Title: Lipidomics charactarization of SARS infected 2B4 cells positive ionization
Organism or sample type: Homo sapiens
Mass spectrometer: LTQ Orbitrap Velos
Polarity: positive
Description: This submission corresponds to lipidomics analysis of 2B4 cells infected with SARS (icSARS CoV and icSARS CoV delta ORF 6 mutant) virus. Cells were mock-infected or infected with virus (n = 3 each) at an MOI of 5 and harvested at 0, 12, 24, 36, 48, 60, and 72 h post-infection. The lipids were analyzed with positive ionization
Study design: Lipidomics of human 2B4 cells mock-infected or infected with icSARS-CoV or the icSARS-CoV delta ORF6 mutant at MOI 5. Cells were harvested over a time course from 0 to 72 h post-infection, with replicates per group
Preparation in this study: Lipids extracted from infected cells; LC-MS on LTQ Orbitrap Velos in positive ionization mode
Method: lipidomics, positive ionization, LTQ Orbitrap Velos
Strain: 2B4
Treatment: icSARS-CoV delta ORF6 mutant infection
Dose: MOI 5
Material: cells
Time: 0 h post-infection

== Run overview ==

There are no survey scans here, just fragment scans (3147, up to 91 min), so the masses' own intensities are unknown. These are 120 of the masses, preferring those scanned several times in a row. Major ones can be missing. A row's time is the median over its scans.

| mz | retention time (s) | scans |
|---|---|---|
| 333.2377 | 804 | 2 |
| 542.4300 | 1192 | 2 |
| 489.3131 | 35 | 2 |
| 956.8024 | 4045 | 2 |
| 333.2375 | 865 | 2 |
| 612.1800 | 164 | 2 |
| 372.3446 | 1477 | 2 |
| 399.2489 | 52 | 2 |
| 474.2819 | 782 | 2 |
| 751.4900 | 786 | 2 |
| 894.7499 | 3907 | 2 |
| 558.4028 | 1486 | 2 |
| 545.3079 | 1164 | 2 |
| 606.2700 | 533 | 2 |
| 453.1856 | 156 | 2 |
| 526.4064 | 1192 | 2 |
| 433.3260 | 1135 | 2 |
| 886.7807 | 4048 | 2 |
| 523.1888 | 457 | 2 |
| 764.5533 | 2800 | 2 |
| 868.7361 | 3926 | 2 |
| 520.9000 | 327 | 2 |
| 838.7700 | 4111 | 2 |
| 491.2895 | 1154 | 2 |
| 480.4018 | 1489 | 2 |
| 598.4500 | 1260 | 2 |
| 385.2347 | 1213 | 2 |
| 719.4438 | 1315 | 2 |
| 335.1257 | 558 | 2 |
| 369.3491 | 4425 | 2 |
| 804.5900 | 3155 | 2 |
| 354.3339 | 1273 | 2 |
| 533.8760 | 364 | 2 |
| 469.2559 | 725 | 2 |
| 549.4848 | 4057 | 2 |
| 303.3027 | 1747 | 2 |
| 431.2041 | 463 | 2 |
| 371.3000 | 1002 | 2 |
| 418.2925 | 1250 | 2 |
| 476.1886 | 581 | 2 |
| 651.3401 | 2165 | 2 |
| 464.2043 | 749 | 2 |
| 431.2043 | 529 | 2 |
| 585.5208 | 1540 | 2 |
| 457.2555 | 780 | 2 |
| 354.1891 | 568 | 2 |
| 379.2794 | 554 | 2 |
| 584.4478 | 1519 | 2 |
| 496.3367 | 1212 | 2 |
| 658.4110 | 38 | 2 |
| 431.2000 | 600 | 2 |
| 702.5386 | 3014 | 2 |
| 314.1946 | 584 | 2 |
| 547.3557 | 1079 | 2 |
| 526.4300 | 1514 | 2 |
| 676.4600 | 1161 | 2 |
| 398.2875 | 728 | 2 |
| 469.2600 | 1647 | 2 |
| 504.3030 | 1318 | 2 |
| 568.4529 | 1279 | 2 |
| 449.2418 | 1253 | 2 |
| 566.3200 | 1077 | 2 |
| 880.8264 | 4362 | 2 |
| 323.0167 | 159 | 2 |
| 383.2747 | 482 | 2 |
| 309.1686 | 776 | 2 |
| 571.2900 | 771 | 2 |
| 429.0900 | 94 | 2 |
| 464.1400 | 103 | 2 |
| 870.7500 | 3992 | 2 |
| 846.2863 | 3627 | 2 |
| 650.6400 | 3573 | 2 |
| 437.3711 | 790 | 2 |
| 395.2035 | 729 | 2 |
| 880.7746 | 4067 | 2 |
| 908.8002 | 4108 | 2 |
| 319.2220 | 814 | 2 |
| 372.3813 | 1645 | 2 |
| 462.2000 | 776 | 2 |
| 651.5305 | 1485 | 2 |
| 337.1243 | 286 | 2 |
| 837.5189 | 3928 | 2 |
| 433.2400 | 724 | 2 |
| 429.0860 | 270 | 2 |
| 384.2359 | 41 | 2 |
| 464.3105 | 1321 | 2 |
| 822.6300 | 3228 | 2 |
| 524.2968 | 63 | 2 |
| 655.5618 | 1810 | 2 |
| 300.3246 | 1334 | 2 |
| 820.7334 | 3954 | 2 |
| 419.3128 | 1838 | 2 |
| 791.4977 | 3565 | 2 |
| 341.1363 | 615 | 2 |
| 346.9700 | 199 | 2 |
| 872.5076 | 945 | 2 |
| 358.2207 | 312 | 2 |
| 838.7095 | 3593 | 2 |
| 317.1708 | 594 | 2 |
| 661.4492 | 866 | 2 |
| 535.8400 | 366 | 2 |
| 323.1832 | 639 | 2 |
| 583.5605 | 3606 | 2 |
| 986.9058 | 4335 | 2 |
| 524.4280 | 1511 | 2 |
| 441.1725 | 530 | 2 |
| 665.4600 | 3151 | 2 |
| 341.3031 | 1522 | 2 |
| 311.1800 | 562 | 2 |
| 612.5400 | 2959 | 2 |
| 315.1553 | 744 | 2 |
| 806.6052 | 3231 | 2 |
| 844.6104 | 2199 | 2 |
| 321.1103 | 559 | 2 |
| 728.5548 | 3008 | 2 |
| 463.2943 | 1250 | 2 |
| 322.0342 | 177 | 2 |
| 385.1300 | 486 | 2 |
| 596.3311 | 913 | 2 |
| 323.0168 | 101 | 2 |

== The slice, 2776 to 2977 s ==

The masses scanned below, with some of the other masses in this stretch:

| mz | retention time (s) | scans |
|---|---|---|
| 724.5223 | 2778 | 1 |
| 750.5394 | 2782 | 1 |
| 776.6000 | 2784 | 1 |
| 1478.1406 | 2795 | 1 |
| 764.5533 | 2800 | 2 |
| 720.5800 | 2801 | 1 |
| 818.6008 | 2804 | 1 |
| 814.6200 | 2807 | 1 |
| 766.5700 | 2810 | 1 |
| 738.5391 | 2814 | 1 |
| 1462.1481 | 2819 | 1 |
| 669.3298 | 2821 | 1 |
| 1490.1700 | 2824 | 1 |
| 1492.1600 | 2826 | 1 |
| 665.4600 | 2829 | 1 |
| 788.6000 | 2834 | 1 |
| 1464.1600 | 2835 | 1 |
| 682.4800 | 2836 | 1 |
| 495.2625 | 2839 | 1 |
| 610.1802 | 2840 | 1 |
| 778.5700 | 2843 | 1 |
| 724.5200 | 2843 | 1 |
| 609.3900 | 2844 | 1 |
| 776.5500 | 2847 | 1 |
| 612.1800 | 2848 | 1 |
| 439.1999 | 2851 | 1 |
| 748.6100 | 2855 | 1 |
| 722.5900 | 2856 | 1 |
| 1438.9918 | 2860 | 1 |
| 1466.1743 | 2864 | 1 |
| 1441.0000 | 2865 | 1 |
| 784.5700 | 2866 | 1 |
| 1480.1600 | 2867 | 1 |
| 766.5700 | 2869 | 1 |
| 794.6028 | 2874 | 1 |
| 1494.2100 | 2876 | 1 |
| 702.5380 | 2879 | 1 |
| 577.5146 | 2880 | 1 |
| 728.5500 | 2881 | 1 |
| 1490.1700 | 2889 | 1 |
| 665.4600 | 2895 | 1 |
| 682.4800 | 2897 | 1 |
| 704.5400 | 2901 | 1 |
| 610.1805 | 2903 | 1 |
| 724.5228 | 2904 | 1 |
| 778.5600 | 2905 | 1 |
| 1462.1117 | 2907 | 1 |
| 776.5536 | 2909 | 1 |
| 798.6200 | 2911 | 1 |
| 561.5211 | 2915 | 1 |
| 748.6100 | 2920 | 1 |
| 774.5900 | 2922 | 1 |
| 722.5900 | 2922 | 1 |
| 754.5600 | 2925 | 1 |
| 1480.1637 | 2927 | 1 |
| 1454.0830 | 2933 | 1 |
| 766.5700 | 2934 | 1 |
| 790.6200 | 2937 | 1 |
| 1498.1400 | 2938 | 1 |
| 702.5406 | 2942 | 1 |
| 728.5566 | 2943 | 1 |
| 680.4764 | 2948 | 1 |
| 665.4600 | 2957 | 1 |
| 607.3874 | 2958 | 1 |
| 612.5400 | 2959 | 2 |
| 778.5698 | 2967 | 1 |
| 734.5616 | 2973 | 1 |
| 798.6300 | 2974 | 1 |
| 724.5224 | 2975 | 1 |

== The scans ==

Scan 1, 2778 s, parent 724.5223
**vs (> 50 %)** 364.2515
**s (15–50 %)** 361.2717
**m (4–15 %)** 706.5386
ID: The ion is C41H75NO7P+. A better scan would help confirm this.
Assigned peaks: m/z 361.2717 C23H37O3+

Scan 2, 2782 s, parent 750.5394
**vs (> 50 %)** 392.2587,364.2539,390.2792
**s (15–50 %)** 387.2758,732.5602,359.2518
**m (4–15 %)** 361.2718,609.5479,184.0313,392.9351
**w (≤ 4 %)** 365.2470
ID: Best ion formula, uncertain: C43H77NO7P+.

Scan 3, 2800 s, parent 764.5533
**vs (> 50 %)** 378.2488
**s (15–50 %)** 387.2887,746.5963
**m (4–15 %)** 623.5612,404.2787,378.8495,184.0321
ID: The ion is C44H79NO7P+. A better scan would help confirm this.

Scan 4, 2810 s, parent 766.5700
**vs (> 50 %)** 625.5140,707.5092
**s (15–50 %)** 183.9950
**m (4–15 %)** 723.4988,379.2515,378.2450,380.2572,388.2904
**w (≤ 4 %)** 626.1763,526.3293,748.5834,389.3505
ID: Best ion formula, uncertain: C44H81NO7P+.

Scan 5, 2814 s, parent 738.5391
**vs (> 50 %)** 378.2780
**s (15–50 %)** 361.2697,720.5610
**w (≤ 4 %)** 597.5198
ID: Best ion formula, uncertain: C42H77NO7P+.
Assigned peaks: m/z 378.2780 C26H36NO+

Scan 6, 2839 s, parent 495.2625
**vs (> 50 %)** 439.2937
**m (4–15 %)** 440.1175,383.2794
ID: The ion is C30H40O4P+. A better scan would help confirm this. Some main peaks are unassigned, so the spectrum may be mixed.

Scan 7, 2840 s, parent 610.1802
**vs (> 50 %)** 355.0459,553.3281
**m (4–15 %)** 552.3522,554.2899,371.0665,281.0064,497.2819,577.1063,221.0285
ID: Likely siloxane background ion. A better scan would help confirm this.

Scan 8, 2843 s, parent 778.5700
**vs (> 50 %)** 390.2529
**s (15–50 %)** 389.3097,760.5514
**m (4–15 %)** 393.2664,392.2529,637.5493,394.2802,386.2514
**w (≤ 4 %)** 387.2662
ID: Probably PE O-40:6, C45H80NO7P, as [M+H]+.
Assigned peaks: m/z 392.2529 C19H39NO5P+

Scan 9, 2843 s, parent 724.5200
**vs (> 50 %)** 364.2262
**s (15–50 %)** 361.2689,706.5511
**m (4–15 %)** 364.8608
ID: Best ion formula, uncertain: C41H75NO7P+. A better scan would help confirm this.
Assigned peaks: m/z 364.2262 C24H30NO2+

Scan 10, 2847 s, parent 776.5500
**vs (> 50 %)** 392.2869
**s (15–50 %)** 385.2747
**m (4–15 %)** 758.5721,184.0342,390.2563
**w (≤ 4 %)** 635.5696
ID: The ion is C45H79NO7P+.

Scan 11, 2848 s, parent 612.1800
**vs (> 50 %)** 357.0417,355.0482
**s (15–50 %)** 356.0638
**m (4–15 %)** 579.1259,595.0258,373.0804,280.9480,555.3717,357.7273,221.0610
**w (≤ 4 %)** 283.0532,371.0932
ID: Likely siloxane background ion. A better scan would help confirm this.

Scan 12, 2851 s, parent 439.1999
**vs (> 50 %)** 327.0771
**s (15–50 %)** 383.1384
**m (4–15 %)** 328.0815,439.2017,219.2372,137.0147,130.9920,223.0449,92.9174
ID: C26H32O4P+; most likely C26H31O4P as [M+H]+. No structure assigned. A better scan would help confirm this.
Assigned peaks: m/z 327.0771 C18H16O4P+; m/z 383.1384 C22H24O4P+ (C4H8 lost); m/z 439.2017 precursor
Structure candidates for C26H31O4P [M+H]+, most likely first: bis(4-tert-butylphenyl) phenyl phosphate, CC(C)(C)c1ccc(OP(=O)(Oc2ccccc2)Oc2ccc(C(C)(C)C)cc2)cc1 0.23; bis(2-tert-butylphenyl) phenyl phosphate, CC(C)(C)c1ccccc1OP(=O)(Oc1ccccc1)Oc1ccccc1C(C)(C)C 0.07; not listed 0.70

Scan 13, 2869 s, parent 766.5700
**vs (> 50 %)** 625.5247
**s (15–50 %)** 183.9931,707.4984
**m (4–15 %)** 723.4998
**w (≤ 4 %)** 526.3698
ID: Best ion formula, uncertain: C44H81NO7P+. A better scan would help confirm this.

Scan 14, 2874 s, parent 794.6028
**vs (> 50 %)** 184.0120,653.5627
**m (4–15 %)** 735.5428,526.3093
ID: Best ion formula, uncertain: C46H85NO7P+. A better scan would help confirm this.

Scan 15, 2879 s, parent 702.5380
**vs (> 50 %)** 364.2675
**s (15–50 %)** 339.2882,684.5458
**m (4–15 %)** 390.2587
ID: Best ion formula, uncertain: C39H77NO7P+.

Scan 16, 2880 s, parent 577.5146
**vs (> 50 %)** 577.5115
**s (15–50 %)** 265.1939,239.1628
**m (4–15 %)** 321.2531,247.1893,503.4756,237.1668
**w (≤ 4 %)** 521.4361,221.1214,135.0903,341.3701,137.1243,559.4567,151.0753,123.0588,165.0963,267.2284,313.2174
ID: By mass alone: 151.0753 C9H11O2+, 135.0903 C8H11N2+. No formula scored well. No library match.

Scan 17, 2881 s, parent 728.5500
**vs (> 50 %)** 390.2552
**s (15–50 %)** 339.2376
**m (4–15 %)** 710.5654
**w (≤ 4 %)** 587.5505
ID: Best ion formula, uncertain: C41H79NO7P+.

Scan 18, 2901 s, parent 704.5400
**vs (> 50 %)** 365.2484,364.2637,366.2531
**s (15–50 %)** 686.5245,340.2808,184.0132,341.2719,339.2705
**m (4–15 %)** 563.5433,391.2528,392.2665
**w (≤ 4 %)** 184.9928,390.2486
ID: Best ion formula, uncertain: C42H74NO7+. A better scan would help confirm this.

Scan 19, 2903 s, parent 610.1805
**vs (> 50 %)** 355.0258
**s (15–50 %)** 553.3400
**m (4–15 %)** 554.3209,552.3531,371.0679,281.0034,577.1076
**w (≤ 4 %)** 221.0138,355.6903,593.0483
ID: Likely siloxane background ion. A better scan would help confirm this.

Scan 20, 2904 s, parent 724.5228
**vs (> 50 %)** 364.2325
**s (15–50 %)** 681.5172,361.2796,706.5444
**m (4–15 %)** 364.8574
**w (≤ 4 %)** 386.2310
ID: Best ion formula, uncertain: C41H75NO7P+.

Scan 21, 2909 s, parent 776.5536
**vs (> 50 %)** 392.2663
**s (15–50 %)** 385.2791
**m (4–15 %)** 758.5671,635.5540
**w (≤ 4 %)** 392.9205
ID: Best ion formula, uncertain: C45H79NO7P+. Class: Glycerophospholipids. A better scan would help confirm this.

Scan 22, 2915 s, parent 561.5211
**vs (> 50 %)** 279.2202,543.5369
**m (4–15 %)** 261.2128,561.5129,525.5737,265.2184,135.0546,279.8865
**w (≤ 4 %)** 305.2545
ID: Best ion formula, uncertain: C37H69O3+. A better scan would help confirm this. Some main peaks are unassigned, so the spectrum may be mixed.

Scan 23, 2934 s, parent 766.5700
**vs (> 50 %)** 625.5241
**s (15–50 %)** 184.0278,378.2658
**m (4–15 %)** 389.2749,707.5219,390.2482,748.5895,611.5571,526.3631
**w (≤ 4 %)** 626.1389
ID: Best ion formula, uncertain: C44H81NO7P+. A better scan would help confirm this.

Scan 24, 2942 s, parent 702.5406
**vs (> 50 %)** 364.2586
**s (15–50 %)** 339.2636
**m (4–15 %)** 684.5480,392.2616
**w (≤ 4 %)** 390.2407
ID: Best ion formula, uncertain: C39H77NO7P+.
Assigned peaks: m/z 339.2636 C17H40O4P+; m/z 364.2586 C18H39NO4P+

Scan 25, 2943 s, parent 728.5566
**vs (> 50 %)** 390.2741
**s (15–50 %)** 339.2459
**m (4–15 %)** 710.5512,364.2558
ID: Probably PE O-36:3, C41H78NO7P, as [M+H]+. A better scan would help confirm this.
Assigned peaks: m/z 390.2741 C20H41NO4P+

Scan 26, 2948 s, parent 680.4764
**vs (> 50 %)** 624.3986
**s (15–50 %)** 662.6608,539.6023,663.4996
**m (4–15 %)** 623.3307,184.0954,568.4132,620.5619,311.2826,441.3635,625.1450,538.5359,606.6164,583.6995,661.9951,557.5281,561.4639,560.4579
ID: Best ion formula, uncertain: C42H67NO4P+. Another ion of the same compound would help confirm this. Some main peaks are unassigned, so the spectrum may be mixed.

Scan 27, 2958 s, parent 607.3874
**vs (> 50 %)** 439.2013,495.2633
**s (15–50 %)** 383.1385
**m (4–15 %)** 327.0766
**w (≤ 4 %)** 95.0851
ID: C38H56O4P+; most likely C38H55O4P as [M+H]+. No structure assigned. Class: Organic phosphoric acids and derivatives.
Assigned peaks: m/z 327.0766 C18H16O4P+; m/z 383.1385 C22H24O4P+; m/z 439.2013 C26H32O4P+; m/z 495.2633 C30H40O4P+
Structure candidates for C38H55O4P [M+H]+, most likely first: CC(C)(C)c1ccc(OP(=O)(Oc2ccc(C(C)(C)C)cc2C(C)(C)C)Oc2ccc(C(C)(C)C)cc2C(C)(C)C)cc1 (in silico) 0.16; (2-tert-butylphenyl) bis(2,4-ditert-butylphenyl) phosphate, CC(C)(C)c1ccc(OP(=O)(Oc2ccccc2C(C)(C)C)Oc2ccc(C(C)(C)C)cc2C(C)(C)C)c(C(C)(C)C)c1 0.04; not listed 0.80

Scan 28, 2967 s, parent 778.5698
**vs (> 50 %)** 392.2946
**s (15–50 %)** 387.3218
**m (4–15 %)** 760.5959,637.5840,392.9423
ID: Best ion formula, uncertain: C45H81NO7P+. Class: Glycerophospholipids.
Assigned peaks: m/z 392.2946 C27H38NO+

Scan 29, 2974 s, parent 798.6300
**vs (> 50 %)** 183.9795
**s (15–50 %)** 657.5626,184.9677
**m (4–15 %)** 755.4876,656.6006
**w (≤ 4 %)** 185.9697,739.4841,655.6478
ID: Best ion formula, uncertain: C46H89NO7P+. A better scan would help confirm this.

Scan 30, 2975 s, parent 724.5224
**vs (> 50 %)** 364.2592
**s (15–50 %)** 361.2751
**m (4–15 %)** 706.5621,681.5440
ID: Best ion formula, uncertain: C41H75NO7P+. Class: Glycerophospholipids.
Assigned peaks: m/z 361.2751 C26H35N+•; m/z 364.2592 C18H39NO4P+

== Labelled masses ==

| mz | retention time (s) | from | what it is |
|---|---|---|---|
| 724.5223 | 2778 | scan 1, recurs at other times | probably C41H75NO7P+ (perhaps background, or a peak's tail) |
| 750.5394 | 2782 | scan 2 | tentatively C43H77NO7P+ |
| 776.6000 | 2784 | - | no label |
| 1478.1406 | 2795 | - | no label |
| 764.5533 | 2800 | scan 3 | probably C44H79NO7P+ |
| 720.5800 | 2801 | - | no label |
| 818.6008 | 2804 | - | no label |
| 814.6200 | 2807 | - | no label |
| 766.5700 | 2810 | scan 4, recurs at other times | tentatively C44H81NO7P+ (perhaps background, or a peak's tail) |
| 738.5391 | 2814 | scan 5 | tentatively C42H77NO7P+ |
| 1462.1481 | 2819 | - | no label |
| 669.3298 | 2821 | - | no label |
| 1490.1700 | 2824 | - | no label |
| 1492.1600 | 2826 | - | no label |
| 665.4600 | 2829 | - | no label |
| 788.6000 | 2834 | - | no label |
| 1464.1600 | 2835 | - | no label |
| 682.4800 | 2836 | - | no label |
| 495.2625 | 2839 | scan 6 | probably C30H40O4P+ (the spectrum may be mixed) |
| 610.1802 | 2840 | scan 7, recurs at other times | probably a siloxane background ion (perhaps background, or a peak's tail) |
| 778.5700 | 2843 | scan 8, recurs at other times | likely PE O-40:6, C45H80NO7P [M+H]+ (perhaps background, or a peak's tail) |
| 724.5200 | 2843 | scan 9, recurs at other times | tentatively C41H75NO7P+ (perhaps background, or a peak's tail) |
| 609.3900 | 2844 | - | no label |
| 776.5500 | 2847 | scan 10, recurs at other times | probably C45H79NO7P+ (perhaps background, or a peak's tail) |
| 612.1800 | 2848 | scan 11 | probably a siloxane background ion |
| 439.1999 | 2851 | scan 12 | probably C26H31O4P [M+H]+ |
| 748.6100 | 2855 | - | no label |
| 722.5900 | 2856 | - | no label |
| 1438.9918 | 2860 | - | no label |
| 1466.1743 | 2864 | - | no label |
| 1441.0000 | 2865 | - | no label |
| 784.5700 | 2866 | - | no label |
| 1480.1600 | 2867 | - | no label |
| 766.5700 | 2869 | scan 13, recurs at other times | tentatively C44H81NO7P+ (perhaps background, or a peak's tail) |
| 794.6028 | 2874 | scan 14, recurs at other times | tentatively C46H85NO7P+ (perhaps background, or a peak's tail) |
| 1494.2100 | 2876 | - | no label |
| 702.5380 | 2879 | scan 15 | tentatively C39H77NO7P+ |
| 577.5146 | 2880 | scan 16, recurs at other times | no label (perhaps background, or a peak's tail) |
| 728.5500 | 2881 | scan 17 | tentatively C41H79NO7P+ |
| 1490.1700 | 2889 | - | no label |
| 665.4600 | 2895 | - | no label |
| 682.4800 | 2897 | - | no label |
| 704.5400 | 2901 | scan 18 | tentatively C42H74NO7+ |
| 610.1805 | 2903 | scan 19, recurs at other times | probably a siloxane background ion (perhaps background, or a peak's tail) |
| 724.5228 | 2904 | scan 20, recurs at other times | tentatively C41H75NO7P+ (perhaps background, or a peak's tail) |
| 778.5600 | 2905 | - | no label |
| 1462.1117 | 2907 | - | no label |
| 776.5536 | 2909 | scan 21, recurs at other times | tentatively C45H79NO7P+ (perhaps background, or a peak's tail) |
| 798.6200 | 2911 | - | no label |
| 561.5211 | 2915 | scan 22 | tentatively C37H69O3+ (the spectrum may be mixed) |
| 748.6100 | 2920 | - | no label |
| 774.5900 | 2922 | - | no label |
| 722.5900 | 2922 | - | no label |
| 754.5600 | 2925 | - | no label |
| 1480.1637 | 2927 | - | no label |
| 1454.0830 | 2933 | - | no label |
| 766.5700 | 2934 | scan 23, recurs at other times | tentatively C44H81NO7P+ (perhaps background, or a peak's tail) |
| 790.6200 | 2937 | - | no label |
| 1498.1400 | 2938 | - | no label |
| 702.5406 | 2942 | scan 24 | tentatively C39H77NO7P+ |
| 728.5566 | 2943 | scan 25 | likely PE O-36:3, C41H78NO7P [M+H]+ |
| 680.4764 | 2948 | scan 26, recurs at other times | tentatively C42H67NO4P+ (the spectrum may be mixed) (perhaps background, or a peak's tail) |
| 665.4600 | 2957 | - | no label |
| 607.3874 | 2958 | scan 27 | probably C38H55O4P [M+H]+ |
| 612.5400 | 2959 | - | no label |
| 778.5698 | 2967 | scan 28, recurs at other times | tentatively C45H81NO7P+ (perhaps background, or a peak's tail) |
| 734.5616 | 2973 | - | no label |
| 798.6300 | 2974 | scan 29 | tentatively C46H89NO7P+ |
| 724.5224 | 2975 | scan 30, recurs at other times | tentatively C41H75NO7P+ (perhaps background, or a peak's tail) |